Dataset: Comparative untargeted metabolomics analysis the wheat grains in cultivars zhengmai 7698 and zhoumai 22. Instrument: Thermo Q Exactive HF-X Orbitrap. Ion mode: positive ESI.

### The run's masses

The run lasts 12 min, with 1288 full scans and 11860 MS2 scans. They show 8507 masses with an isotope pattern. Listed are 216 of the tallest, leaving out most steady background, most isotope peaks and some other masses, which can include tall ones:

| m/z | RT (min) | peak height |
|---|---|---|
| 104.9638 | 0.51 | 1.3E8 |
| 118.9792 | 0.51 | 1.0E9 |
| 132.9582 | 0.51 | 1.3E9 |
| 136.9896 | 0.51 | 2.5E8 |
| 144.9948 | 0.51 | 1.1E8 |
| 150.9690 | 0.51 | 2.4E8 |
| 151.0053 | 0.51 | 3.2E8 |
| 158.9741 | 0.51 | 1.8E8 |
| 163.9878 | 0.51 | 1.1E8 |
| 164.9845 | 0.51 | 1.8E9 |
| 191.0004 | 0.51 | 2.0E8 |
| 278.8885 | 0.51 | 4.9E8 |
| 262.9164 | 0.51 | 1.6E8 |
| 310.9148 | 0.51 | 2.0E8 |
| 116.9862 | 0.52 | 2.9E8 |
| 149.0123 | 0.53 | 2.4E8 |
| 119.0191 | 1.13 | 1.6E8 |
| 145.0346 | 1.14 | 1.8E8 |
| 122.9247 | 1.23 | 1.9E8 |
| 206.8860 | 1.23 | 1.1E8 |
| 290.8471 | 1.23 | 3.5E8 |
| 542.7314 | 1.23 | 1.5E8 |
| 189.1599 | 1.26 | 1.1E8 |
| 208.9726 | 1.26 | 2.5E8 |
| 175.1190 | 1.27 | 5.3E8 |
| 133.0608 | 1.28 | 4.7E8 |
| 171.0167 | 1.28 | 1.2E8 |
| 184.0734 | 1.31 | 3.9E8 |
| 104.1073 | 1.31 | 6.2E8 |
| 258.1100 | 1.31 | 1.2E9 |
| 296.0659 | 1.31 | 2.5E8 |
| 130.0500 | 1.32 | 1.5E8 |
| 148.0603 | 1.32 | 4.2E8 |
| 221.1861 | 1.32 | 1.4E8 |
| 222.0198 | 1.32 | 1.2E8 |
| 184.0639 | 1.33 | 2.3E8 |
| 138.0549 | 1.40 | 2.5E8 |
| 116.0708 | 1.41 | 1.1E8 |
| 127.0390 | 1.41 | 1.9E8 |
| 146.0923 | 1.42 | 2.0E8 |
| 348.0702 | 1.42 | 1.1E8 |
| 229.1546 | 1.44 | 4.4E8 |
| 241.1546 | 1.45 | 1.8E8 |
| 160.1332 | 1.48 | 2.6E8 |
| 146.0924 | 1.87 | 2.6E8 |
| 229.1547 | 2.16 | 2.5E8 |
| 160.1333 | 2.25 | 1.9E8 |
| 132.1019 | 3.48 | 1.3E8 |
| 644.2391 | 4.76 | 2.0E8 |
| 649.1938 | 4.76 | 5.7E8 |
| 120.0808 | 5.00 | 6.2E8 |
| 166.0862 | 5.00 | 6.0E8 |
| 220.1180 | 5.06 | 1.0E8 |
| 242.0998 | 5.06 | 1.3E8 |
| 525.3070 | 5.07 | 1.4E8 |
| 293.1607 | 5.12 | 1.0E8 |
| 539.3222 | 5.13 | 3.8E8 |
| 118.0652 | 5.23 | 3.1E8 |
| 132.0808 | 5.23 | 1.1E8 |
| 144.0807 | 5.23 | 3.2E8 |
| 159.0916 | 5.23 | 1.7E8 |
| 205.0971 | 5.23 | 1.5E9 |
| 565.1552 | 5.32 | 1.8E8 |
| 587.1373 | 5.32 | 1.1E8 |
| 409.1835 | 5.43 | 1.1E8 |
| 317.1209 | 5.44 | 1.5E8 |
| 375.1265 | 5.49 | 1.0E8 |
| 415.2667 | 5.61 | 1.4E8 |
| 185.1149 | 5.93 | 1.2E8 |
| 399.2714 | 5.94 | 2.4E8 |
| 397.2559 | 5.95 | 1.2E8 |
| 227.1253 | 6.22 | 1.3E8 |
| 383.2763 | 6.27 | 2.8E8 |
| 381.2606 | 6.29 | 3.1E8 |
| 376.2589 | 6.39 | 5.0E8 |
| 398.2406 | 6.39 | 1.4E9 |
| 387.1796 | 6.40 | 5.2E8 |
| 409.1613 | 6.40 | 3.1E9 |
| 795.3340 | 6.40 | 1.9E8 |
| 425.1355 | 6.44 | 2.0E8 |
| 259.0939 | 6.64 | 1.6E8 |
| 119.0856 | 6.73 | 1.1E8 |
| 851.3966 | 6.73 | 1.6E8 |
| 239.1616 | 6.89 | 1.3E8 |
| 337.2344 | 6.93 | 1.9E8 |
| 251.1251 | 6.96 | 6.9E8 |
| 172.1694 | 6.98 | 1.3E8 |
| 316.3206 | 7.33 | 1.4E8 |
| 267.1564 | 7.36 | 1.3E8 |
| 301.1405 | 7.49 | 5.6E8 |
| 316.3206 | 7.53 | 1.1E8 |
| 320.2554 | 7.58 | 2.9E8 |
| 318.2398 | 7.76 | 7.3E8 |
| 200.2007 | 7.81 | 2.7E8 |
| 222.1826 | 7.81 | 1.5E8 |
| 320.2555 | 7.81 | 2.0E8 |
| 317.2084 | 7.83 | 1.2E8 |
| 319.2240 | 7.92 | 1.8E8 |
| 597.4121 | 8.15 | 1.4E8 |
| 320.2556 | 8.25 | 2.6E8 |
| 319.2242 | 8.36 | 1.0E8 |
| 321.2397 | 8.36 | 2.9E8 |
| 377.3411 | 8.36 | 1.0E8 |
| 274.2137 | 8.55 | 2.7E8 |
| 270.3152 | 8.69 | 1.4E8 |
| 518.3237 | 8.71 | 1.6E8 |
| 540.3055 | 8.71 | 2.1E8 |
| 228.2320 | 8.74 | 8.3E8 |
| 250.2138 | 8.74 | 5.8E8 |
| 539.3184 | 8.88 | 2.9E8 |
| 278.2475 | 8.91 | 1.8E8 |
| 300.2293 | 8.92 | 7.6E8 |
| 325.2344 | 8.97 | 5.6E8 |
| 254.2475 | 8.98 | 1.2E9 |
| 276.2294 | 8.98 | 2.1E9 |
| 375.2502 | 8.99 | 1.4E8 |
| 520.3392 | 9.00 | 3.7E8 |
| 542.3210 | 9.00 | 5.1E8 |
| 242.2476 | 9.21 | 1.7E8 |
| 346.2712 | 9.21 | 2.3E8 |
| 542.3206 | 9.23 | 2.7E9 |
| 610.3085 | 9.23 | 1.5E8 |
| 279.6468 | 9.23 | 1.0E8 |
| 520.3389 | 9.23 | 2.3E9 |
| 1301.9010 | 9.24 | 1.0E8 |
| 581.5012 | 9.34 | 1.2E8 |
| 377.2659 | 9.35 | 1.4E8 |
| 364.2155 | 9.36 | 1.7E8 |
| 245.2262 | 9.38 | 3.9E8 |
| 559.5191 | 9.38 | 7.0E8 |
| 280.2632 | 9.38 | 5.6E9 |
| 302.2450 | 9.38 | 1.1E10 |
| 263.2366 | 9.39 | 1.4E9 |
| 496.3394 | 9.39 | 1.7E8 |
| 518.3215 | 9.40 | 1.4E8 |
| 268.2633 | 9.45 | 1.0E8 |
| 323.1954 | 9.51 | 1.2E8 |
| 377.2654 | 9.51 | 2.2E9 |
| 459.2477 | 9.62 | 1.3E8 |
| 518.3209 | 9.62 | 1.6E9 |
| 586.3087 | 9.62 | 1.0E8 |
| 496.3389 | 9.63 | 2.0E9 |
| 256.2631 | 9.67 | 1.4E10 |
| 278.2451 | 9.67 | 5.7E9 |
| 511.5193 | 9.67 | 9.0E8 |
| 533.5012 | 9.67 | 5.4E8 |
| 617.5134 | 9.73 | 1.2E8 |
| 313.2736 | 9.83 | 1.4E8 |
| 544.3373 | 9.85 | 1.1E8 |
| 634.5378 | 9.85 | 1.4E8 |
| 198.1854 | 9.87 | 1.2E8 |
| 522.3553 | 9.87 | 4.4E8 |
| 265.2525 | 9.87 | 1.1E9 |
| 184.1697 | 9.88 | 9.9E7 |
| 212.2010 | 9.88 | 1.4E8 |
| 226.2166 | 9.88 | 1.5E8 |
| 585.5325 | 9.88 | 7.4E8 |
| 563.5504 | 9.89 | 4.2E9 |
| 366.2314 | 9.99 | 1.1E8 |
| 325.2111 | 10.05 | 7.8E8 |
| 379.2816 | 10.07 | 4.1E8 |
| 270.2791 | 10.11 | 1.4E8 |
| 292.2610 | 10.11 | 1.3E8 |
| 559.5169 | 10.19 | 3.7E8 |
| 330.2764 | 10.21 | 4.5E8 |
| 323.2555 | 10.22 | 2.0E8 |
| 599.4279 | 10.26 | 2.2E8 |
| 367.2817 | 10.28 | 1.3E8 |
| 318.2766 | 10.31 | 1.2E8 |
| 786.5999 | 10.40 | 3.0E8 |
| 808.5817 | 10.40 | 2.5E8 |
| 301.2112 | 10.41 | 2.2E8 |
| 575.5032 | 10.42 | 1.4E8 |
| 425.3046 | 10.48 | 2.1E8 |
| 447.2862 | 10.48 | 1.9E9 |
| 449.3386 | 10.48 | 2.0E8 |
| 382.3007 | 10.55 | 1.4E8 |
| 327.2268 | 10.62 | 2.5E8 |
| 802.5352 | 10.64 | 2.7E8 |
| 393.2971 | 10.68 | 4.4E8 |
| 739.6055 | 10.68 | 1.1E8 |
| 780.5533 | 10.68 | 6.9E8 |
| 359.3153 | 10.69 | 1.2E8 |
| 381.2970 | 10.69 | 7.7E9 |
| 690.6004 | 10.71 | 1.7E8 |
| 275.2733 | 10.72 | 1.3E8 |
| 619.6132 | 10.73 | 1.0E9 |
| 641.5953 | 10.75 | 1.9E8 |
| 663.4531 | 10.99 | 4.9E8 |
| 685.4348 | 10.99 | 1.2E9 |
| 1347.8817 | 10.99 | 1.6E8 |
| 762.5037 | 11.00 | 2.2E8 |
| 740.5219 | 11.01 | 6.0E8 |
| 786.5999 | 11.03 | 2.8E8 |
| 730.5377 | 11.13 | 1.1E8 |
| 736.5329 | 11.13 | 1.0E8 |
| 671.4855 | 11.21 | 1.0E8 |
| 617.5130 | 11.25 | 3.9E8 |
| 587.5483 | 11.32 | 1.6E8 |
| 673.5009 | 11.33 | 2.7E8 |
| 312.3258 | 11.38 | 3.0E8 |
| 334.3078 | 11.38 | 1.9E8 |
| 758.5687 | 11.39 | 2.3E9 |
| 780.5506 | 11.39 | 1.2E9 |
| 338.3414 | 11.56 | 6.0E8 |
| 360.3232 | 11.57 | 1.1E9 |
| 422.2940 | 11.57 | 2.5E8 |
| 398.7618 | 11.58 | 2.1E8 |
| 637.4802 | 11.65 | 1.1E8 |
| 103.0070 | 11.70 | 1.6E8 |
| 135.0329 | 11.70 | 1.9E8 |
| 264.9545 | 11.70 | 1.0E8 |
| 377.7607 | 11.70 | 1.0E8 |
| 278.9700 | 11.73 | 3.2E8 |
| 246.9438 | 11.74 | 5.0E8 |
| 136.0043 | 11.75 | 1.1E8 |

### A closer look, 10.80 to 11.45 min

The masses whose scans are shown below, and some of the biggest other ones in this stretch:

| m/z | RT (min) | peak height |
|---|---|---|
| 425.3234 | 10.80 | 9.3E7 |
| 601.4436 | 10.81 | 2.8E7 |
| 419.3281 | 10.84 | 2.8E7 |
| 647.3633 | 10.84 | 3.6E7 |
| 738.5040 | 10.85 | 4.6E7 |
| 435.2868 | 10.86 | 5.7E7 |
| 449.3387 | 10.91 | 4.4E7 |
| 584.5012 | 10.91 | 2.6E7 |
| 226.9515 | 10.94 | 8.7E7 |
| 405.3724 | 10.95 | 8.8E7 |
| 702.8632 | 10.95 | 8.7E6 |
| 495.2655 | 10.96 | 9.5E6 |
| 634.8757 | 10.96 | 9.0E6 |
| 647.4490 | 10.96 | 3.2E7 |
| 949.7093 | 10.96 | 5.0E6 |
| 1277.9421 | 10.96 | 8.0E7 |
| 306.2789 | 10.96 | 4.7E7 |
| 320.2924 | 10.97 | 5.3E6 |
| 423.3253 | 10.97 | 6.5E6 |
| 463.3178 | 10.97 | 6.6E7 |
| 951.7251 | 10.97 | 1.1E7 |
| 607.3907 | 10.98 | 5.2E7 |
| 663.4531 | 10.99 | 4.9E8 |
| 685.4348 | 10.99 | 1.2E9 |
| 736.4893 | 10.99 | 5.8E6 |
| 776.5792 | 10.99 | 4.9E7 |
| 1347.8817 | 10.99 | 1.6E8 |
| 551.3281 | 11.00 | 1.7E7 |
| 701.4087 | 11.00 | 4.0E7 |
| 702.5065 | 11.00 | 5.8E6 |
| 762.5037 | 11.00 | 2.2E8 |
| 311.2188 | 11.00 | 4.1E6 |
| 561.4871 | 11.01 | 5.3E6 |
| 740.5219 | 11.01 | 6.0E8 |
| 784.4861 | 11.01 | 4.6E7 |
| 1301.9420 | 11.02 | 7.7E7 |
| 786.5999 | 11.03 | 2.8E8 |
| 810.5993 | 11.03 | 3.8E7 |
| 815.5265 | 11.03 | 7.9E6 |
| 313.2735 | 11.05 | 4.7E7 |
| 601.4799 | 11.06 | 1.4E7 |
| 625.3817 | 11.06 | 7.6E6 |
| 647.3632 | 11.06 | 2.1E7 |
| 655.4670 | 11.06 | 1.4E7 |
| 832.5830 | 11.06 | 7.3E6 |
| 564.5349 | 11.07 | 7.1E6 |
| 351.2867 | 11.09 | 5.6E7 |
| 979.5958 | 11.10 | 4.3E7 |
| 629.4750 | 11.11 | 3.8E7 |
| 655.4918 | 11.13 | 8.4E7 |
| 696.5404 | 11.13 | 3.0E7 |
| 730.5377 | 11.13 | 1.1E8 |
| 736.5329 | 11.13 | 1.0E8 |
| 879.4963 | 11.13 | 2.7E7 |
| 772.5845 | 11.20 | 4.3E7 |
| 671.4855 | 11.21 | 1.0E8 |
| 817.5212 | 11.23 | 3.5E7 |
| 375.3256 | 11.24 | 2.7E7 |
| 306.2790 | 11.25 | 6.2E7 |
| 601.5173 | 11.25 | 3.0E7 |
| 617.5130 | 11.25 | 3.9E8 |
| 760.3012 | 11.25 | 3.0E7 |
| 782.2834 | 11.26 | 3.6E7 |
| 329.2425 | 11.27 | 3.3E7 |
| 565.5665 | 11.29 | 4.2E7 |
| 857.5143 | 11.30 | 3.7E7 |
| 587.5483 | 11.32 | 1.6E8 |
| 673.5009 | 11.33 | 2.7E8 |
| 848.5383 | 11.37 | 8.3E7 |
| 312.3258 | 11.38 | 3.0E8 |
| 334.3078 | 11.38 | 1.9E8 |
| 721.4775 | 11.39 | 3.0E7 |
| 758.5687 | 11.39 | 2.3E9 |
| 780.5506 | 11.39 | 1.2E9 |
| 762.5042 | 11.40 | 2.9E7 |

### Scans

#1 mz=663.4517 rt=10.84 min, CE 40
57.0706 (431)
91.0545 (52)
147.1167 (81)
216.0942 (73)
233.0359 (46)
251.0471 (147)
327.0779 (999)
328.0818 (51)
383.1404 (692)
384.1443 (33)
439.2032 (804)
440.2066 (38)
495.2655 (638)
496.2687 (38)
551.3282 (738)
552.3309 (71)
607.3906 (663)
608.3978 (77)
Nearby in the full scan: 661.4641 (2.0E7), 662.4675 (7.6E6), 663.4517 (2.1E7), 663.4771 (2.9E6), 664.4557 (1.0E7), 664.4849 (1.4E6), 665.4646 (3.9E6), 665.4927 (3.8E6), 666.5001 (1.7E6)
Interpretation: Formula C42H63O4P, ion [M+H]+. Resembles Tris(2,4-di-tert-butylphenyl)phosphate (CC(C)(C)c1ccc(OP(=O)(Oc2ccc(C(C)(C)C)cc2C(C)(C)C)Oc2ccc(C(C)(C)C)cc2C(C)(C)C)c(C(C)(C)C)c1) but not peak for peak; possibly an isomer. (Organic phosphoric acids and derivatives)

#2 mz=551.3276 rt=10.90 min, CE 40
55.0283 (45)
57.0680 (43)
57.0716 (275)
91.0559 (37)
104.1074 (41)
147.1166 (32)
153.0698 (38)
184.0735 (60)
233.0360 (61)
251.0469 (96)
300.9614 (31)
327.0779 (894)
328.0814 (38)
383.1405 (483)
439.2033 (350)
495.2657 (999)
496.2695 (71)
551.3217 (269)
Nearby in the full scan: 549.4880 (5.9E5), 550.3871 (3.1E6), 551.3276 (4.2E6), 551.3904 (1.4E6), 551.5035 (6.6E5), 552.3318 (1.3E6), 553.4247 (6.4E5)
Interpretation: Elutes with scan 1, which has this ion among its fragments, so it may be a piece formed before the scan. Without that clue: Losses from the precursor: C4H8 to 495.2657. Tentatively bis(2,4-ditert-butylphenyl) phenyl phosphate, CC(C)(C)c1ccc(OP(=O)(Oc2ccccc2)Oc2ccc(C(C)(C)C)cc2C(C)(C)C)c(C(C)(C)C)c1 (C34H47O4P, [M+H]+). (p = 0.67). Likely class: Organic phosphoric acids and derivatives.
Ranked candidates for C34H47O4P [M+H]+: bis(2,4-ditert-butylphenyl) phenyl phosphate, CC(C)(C)c1ccc(OP(=O)(Oc2ccccc2)Oc2ccc(C(C)(C)C)cc2C(C)(C)C)c(C(C)(C)C)c1 0.67 | other 0.33

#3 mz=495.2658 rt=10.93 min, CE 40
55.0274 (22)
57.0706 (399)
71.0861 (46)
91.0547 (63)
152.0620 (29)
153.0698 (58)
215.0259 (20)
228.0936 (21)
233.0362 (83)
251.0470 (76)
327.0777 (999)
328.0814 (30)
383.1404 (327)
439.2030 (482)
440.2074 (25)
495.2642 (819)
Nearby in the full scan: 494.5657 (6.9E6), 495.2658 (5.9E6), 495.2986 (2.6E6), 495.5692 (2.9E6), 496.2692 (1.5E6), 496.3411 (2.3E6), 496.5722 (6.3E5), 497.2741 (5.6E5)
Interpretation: Elutes with scan 1, whose fragments include this mass, so it may be a piece formed before the scan. Without that clue: Putatively Tris(tert-butylphenyl) phosphate (C30H39O4P, [M+H]+): CC(C)(C)c1ccccc1OP(=O)(Oc1ccccc1C(C)(C)C)Oc1ccccc1C(C)(C)C

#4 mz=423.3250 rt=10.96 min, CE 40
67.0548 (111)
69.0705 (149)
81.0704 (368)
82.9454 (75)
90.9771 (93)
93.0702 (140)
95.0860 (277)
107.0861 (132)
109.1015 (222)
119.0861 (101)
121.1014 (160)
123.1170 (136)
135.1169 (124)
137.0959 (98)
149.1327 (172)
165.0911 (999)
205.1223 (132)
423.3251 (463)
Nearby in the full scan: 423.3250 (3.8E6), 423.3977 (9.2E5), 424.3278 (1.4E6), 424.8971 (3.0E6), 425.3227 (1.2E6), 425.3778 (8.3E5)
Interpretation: Assigned product ions: 165.0911 C10H13O2+, 109.1015 C8H13+, 95.0860 C7H11+, 81.0704 C6H9+. Ion formula C29H43O2+; adduct and structure open. (p = 1.00) Likely class: Prenol lipids.

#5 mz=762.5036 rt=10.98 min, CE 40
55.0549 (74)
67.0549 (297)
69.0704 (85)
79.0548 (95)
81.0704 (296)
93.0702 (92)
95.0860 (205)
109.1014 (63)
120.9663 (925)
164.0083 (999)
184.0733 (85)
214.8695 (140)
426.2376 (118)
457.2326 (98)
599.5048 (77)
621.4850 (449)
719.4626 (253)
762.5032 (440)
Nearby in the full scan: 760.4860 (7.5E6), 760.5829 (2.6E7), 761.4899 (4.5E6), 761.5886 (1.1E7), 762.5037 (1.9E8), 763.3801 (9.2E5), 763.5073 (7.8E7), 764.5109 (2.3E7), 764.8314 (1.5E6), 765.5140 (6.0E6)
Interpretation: Fragment formulas: 719.4626 C39H69NaO8P+, 426.2376 C20H38NNaO5P+, 164.0083 C2H8NNaO4P+, 95.0860 C7H11+, 81.0704 C6H9+, 67.0549 C5H7+. Ion formula C41H74NNaO8P+; adduct and structure open. (p = 0.94) Likely class: Glycerophospholipids.

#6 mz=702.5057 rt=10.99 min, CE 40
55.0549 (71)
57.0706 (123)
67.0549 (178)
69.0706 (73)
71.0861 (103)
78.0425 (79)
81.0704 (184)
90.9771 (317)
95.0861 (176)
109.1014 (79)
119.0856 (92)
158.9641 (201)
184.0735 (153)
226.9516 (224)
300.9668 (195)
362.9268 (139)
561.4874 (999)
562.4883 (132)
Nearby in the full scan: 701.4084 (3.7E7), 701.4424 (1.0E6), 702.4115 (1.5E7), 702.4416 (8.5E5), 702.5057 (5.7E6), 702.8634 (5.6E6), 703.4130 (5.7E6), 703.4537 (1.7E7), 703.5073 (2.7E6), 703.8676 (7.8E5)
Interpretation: Ion formula C38H73NO8P+; adduct and structure open. (p = 0.95) Likely class: Glycerophospholipids.

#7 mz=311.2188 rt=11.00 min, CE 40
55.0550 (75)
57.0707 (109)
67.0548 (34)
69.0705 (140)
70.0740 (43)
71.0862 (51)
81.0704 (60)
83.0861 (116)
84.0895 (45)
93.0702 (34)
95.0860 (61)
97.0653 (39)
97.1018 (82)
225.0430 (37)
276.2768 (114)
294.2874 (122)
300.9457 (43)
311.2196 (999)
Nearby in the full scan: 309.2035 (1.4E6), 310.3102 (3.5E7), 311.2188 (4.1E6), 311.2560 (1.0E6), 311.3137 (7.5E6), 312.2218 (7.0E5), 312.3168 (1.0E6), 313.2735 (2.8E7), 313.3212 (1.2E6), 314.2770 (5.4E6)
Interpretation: Best ion formula, uncertain: C16H32NaO4+. (p = 0.76) The spectrum may be mixed.

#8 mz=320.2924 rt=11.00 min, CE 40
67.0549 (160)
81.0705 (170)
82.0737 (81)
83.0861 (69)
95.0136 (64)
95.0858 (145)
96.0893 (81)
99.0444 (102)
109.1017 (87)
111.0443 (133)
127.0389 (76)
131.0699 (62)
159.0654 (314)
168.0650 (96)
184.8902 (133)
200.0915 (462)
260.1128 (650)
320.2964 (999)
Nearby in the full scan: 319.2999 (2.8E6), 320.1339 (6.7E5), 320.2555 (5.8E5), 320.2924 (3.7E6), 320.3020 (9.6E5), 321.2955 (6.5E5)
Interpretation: Small ions: 111.0443 C6H7O2+, 99.0444 C5H7O2+, 95.0858 C7H11+, 81.0705 C6H9+, 67.0549 C5H7+.

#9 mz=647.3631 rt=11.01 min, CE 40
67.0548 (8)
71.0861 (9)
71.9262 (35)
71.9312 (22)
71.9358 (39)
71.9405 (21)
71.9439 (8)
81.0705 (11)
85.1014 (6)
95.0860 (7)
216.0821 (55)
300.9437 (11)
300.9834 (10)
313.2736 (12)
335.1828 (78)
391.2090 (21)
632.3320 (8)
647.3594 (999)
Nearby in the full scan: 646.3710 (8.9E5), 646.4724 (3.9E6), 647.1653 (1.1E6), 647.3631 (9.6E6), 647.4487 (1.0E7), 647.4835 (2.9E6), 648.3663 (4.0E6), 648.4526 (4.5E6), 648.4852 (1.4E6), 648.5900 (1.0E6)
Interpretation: Small ions: 95.0860 C7H11+, 85.1014 C6H13+, 81.0705 C6H9+, 71.0861 C5H11+, 67.0548 C5H7+. The spectrum may be mixed.

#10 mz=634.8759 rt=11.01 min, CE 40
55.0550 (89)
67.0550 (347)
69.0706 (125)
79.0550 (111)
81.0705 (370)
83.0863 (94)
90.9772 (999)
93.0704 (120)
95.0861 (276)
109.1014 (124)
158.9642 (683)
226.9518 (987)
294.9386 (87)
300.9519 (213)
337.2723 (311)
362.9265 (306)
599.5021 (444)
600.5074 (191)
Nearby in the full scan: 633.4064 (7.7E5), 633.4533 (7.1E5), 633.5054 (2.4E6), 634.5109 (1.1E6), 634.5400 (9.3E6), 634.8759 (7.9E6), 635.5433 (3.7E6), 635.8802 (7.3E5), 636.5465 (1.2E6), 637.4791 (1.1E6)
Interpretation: Likely salt cluster ion. A better scan would help confirm this. (p = 0.78) The spectrum may be mixed.

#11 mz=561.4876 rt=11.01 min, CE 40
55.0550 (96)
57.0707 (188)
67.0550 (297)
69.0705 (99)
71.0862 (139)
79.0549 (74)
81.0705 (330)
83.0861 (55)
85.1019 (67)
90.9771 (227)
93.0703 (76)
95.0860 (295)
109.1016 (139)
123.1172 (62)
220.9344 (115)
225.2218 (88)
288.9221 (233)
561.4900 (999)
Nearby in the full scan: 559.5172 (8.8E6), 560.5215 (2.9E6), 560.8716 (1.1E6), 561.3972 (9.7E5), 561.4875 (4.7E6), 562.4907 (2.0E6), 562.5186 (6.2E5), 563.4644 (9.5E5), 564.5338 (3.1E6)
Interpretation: Ion formula C36H65O4+; adduct and structure open. (p = 1.00) Likely class: Glycerolipids.

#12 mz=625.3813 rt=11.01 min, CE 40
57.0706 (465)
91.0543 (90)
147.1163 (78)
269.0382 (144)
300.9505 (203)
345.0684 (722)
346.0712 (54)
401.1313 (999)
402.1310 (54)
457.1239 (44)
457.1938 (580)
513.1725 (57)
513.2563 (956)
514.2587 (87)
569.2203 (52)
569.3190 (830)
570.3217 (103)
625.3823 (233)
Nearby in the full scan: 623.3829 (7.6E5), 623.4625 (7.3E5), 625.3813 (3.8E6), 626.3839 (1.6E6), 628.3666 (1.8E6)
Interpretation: Losses from the precursor: C4H8 to 569.3190. Small ions: 91.0543 C7H7+, 57.0706 C4H9+.

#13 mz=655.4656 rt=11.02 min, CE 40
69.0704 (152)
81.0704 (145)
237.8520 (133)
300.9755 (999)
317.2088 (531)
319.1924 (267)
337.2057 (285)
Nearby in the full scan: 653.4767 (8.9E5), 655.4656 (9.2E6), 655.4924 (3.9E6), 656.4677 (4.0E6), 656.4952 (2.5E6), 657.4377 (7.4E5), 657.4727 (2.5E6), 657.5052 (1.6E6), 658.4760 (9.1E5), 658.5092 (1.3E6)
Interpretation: Small ions: 81.0704 C6H9+, 69.0704 C5H9+.

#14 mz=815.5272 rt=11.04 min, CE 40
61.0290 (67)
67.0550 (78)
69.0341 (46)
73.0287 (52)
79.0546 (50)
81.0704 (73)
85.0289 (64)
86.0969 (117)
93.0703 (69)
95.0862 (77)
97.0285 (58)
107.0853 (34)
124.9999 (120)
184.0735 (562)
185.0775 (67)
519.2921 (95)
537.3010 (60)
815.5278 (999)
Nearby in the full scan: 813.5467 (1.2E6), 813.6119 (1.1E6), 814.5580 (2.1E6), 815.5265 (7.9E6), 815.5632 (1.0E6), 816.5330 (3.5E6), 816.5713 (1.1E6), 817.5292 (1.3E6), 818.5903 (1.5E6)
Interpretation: Small ions: 95.0862 C7H11+, 93.0703 C7H9+, 86.0969 C5H12N+, 81.0704 C6H9+, 67.0550 C5H7+.

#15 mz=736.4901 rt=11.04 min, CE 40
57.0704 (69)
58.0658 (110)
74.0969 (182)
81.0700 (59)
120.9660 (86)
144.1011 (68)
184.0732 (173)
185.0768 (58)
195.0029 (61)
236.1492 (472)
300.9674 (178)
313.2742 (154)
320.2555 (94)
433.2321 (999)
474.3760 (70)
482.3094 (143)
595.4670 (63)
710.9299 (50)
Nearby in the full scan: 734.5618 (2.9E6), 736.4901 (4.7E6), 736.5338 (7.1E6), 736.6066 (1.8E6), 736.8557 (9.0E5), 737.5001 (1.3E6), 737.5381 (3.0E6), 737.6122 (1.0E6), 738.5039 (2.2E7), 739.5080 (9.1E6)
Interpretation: Small ions: 81.0700 C6H9+, 74.0969 C4H12N+, 58.0658 C3H8N+, 57.0704 C4H9+. The spectrum may be mixed.

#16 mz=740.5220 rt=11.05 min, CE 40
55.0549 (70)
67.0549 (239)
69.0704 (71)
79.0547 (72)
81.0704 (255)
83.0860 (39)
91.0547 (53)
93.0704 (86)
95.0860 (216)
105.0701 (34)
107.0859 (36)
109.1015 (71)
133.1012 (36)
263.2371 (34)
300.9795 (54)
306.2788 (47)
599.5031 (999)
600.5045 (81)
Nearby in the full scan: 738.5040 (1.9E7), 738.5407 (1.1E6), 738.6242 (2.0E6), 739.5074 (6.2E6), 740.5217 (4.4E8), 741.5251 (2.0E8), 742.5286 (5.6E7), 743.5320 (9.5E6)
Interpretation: Appears at about the same time as scan 5, and the two masses fit one molecule, C41H74NO8P, as [M+Na]+ there and [M+H]+ here. Assigned ions: 599.5031 C39H67O4+, 81.0704 C6H9+, 67.0549 C5H7+. Lipid: PE 36:4 (C41H74NO8P, [M+H]+).

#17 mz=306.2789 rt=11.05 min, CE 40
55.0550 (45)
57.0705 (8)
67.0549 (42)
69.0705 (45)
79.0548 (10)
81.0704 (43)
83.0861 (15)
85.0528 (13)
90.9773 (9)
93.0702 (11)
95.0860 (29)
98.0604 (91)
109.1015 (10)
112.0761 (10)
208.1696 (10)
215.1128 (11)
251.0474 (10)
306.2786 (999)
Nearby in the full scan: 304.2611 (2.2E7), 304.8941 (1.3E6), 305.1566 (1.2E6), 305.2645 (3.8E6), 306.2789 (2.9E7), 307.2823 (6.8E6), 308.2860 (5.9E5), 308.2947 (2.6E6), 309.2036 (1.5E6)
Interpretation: Likely formula C20H35NO ([M+H]+, ion C20H36NO+). (p = 0.73)

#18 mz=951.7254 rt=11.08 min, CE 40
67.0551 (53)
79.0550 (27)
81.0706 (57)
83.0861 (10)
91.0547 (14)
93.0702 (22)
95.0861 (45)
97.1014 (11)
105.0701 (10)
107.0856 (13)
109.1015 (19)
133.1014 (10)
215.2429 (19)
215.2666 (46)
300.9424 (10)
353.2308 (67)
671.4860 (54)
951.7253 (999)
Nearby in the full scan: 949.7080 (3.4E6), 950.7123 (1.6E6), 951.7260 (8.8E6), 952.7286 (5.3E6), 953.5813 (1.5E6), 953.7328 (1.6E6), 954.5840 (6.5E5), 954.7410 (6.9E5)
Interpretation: Best ion formula, uncertain: C57H100NaO9+.

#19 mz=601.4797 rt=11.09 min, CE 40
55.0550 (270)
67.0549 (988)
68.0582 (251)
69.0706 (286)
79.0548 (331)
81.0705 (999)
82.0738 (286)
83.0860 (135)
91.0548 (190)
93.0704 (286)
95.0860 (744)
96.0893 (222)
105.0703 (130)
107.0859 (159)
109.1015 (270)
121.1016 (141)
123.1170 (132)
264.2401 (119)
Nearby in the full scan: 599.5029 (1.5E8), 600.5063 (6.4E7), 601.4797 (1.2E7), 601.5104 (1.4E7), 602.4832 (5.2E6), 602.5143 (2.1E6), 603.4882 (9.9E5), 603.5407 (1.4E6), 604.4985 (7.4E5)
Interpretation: Assigned ions: 95.0860 C7H11+, 93.0704 C7H9+, 81.0705 C6H9+, 79.0548 C6H7+, 69.0706 C5H9+, 67.0549 C5H7+. Best ion formula, uncertain: C36H66NaO5+. The spectrum may be mixed.

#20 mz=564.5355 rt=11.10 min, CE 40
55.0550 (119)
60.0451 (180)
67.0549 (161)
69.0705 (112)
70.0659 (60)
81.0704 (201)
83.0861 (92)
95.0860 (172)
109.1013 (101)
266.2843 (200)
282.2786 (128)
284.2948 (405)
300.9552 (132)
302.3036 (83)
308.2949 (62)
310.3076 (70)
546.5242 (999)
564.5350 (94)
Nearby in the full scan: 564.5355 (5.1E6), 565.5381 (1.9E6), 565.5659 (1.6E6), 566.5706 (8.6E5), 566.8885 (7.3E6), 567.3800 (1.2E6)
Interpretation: A weak lead: Cer 36:2;O2, C36H69NO3, [M+H]+. (p = 0.64)

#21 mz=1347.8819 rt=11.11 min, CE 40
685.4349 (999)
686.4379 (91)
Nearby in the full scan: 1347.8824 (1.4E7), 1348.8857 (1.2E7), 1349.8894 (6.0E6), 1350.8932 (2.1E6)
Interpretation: This mass peaks at the same time as that of scan 1, and together they fit one molecule, C42H63O4P, as [M+H]+ there and [2M+Na]+ here. So this ion is probably C84H126NaO8P2+.

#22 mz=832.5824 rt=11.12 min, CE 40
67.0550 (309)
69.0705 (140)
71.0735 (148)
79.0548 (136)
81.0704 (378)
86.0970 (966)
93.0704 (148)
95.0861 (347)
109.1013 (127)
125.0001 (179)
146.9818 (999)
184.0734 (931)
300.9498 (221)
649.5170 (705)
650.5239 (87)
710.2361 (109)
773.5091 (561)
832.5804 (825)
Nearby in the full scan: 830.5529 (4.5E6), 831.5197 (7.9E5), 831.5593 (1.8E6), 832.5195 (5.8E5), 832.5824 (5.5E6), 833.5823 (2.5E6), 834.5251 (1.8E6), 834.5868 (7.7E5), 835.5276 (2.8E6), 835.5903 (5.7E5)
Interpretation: Losses from the precursor: C3H9N to 773.5091. Best ion formula, uncertain: C46H84NNaO8P+. (p = 0.57) Likely class: Glycerophospholipids.

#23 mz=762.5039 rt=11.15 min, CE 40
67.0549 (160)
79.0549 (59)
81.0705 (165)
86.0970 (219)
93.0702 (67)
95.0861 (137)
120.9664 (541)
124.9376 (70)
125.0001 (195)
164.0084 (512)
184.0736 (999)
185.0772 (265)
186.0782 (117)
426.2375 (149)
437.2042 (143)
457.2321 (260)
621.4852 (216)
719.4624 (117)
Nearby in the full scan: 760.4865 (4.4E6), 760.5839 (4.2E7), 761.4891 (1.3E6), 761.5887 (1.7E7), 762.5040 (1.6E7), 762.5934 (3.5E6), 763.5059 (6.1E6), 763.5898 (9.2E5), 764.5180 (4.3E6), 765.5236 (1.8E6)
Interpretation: Comes out with scan 16, and together they fit one molecule, C41H74NO8P, as [M+H]+ there and [M+Na]+ here. That would make the ion C41H74NNaO8P+.

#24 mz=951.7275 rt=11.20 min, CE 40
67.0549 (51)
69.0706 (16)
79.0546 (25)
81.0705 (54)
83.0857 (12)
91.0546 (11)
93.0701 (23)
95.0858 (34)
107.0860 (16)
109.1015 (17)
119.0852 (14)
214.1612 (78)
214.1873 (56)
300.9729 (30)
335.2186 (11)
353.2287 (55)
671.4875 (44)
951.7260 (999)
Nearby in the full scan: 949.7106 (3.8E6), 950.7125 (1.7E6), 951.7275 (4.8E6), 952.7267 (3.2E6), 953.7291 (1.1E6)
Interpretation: Best ion formula, uncertain: C57H100NaO9+. (p = 0.87)

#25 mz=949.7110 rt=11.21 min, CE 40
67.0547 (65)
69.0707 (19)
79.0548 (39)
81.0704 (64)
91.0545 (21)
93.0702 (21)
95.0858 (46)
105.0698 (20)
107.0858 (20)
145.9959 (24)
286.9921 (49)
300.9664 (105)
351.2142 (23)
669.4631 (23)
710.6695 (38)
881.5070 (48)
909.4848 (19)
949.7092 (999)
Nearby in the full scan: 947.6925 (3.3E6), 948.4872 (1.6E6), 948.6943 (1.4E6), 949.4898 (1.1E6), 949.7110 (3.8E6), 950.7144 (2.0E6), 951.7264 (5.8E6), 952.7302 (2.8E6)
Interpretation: Best ion formula, uncertain: C57H98NaO9+. (p = 0.71)

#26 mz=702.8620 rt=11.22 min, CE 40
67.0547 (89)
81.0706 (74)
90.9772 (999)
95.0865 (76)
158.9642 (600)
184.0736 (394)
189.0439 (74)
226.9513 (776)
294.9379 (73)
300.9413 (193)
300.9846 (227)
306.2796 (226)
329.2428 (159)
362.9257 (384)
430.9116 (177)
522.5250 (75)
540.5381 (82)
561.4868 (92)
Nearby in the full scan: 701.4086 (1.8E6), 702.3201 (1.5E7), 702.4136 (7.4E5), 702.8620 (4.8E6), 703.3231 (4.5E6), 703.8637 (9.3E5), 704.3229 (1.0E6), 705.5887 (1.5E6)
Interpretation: Small ions: 95.0865 C7H11+, 81.0706 C6H9+, 67.0547 C5H7+. The spectrum may be mixed.

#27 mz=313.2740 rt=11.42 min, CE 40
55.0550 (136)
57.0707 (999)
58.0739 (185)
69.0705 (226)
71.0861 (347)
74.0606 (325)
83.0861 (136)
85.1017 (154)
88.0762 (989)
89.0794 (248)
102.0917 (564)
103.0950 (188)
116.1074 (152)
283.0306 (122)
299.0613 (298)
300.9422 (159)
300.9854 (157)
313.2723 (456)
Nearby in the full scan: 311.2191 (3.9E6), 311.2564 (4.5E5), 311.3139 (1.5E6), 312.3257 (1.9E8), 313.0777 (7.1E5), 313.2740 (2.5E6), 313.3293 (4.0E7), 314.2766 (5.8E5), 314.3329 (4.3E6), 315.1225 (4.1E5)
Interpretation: Assigned product ions: 71.0861 C5H11+, 69.0705 C5H9+, 57.0707 C4H9+. Ion formula C19H37O3+; adduct and structure open. Possibly formed in the source. The spectrum may be mixed.

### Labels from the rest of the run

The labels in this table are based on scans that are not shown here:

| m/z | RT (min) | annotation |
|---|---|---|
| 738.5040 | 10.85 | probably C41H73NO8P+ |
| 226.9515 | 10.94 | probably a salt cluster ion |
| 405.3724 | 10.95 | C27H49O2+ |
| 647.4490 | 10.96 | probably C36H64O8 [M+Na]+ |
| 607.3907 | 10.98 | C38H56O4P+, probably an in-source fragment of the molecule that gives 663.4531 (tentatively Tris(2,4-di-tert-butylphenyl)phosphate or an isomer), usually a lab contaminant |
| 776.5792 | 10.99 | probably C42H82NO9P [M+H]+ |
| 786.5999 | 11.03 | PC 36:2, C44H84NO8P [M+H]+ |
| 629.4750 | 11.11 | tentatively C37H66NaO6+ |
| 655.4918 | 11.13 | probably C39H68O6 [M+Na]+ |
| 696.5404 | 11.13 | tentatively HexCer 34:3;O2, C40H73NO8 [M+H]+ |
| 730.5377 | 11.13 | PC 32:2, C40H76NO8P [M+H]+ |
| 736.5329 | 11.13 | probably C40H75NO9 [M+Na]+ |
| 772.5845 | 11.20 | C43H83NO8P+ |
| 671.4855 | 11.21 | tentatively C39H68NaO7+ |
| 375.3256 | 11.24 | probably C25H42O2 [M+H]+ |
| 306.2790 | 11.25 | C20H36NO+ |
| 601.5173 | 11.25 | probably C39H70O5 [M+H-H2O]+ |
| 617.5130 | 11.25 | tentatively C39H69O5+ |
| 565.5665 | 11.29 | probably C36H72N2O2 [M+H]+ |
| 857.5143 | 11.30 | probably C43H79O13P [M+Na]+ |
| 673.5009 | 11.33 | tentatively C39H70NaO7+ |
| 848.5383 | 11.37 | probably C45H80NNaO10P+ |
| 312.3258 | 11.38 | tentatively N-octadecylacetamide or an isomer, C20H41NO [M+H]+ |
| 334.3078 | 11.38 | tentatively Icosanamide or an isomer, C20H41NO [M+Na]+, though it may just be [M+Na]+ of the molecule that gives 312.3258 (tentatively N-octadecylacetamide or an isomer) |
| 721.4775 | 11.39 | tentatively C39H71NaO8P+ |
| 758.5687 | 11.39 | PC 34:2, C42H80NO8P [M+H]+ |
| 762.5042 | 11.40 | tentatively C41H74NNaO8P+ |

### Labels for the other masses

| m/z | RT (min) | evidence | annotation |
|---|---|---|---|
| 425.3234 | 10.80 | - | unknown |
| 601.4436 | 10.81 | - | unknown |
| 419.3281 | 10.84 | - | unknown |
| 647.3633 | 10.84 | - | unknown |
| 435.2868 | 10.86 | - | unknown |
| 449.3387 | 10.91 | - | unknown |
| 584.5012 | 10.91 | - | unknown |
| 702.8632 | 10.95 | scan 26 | unknown |
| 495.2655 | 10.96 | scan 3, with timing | putatively Tris(tert-butylphenyl) phosphate, C30H39O4P [M+H]+, usually a lab contaminant, though it may just be an in-source fragment of the molecule that gives 663.4531 (tentatively Tris(2,4-di-tert-butylphenyl)phosphate or an isomer), usually a lab contaminant |
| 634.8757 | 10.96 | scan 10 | probably a salt cluster ion |
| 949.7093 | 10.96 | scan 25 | tentatively C57H98NaO9+ |
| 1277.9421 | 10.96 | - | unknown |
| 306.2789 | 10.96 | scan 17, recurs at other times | probably C20H35NO [M+H]+ (perhaps background, or a peak's tail) |
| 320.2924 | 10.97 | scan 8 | unknown |
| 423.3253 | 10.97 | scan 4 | C29H43O2+ |
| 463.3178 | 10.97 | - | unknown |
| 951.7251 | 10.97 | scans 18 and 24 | tentatively C57H100NaO9+ |
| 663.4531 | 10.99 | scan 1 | tentatively Tris(2,4-di-tert-butylphenyl)phosphate or an isomer, C42H63O4P [M+H]+, usually a lab contaminant |
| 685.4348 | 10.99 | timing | probably [M+Na]+ of the molecule that gives 663.4531 (tentatively Tris(2,4-di-tert-butylphenyl)phosphate or an isomer), usually a lab contaminant |
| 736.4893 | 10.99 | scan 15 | unknown |
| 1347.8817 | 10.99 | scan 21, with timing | probably [2M+Na]+ of the molecule that gives 663.4531 (tentatively Tris(2,4-di-tert-butylphenyl)phosphate or an isomer), usually a lab contaminant |
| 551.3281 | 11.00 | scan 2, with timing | tentatively bis(2,4-ditert-butylphenyl) phenyl phosphate, C34H47O4P [M+H]+, usually a lab contaminant, though it may just be an in-source fragment of the molecule that gives 663.4531 (tentatively Tris(2,4-di-tert-butylphenyl)phosphate or an isomer), usually a lab contaminant |
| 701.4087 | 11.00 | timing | probably [M+K]+ of the molecule that gives 663.4531 (tentatively Tris(2,4-di-tert-butylphenyl)phosphate or an isomer), usually a lab contaminant |
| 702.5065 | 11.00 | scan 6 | C38H73NO8P+ |
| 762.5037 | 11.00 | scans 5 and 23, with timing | probably [M+Na]+ of the molecule that gives 740.5219 (PE 36:4) |
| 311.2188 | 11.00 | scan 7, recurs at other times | tentatively C16H32NaO4+ (the spectrum may be mixed) (perhaps background, or a peak's tail) |
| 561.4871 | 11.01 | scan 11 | C36H65O4+ |
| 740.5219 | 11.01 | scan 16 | PE 36:4, C41H74NO8P [M+H]+ |
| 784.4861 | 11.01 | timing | probably [M+2Na-H]+ of the molecule that gives 740.5219 (PE 36:4) |
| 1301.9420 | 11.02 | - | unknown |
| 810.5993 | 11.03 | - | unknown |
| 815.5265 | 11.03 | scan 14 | unknown |
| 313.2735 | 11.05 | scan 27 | probably C19H37O3+ (the spectrum may be mixed) |
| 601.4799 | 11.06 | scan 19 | tentatively C36H66NaO5+ (the spectrum may be mixed) |
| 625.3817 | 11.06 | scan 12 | unknown |
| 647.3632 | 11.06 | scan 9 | unknown |
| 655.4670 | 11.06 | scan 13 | unknown |
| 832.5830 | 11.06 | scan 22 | tentatively C46H84NNaO8P+ |
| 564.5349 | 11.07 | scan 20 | tentatively Cer 36:2;O2, C36H69NO3 [M+H]+ |
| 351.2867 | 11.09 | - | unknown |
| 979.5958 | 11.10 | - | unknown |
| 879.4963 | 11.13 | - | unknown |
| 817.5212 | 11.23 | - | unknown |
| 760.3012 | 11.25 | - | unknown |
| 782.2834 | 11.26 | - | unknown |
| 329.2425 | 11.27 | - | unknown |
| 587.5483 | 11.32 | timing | probably [M+Na]+ of the molecule that gives 565.5665 (C36H72N2O2) |
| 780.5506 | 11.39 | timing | probably [M+Na]+ of the molecule that gives 758.5687 (PC 34:2) |

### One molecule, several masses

- At 10.99 min, 5 masses probably come from one molecule, tentatively Tris(2,4-di-tert-butylphenyl)phosphate or an isomer (C42H63O4P), usually a lab contaminant: 663.4531 [M+H]+, 685.4348 [M+Na]+, 701.4087 [M+K]+, 1347.8817 [2M+Na]+ and 607.3907 fragment.
- At 11.01 min, 3 masses probably come from one molecule, PE 36:4 (C41H74NO8P): 740.5219 [M+H]+, 762.5037 [M+Na]+ and 784.4861 [M+2Na-H]+.
- At 11.29 min, 2 masses probably come from one molecule, C36H72N2O2: 565.5665 [M+H]+ and 587.5483 [M+Na]+.
- At 11.39 min, 2 masses probably come from one molecule, PC 34:2 (C42H80NO8P): 758.5687 [M+H]+ and 780.5506 [M+Na]+.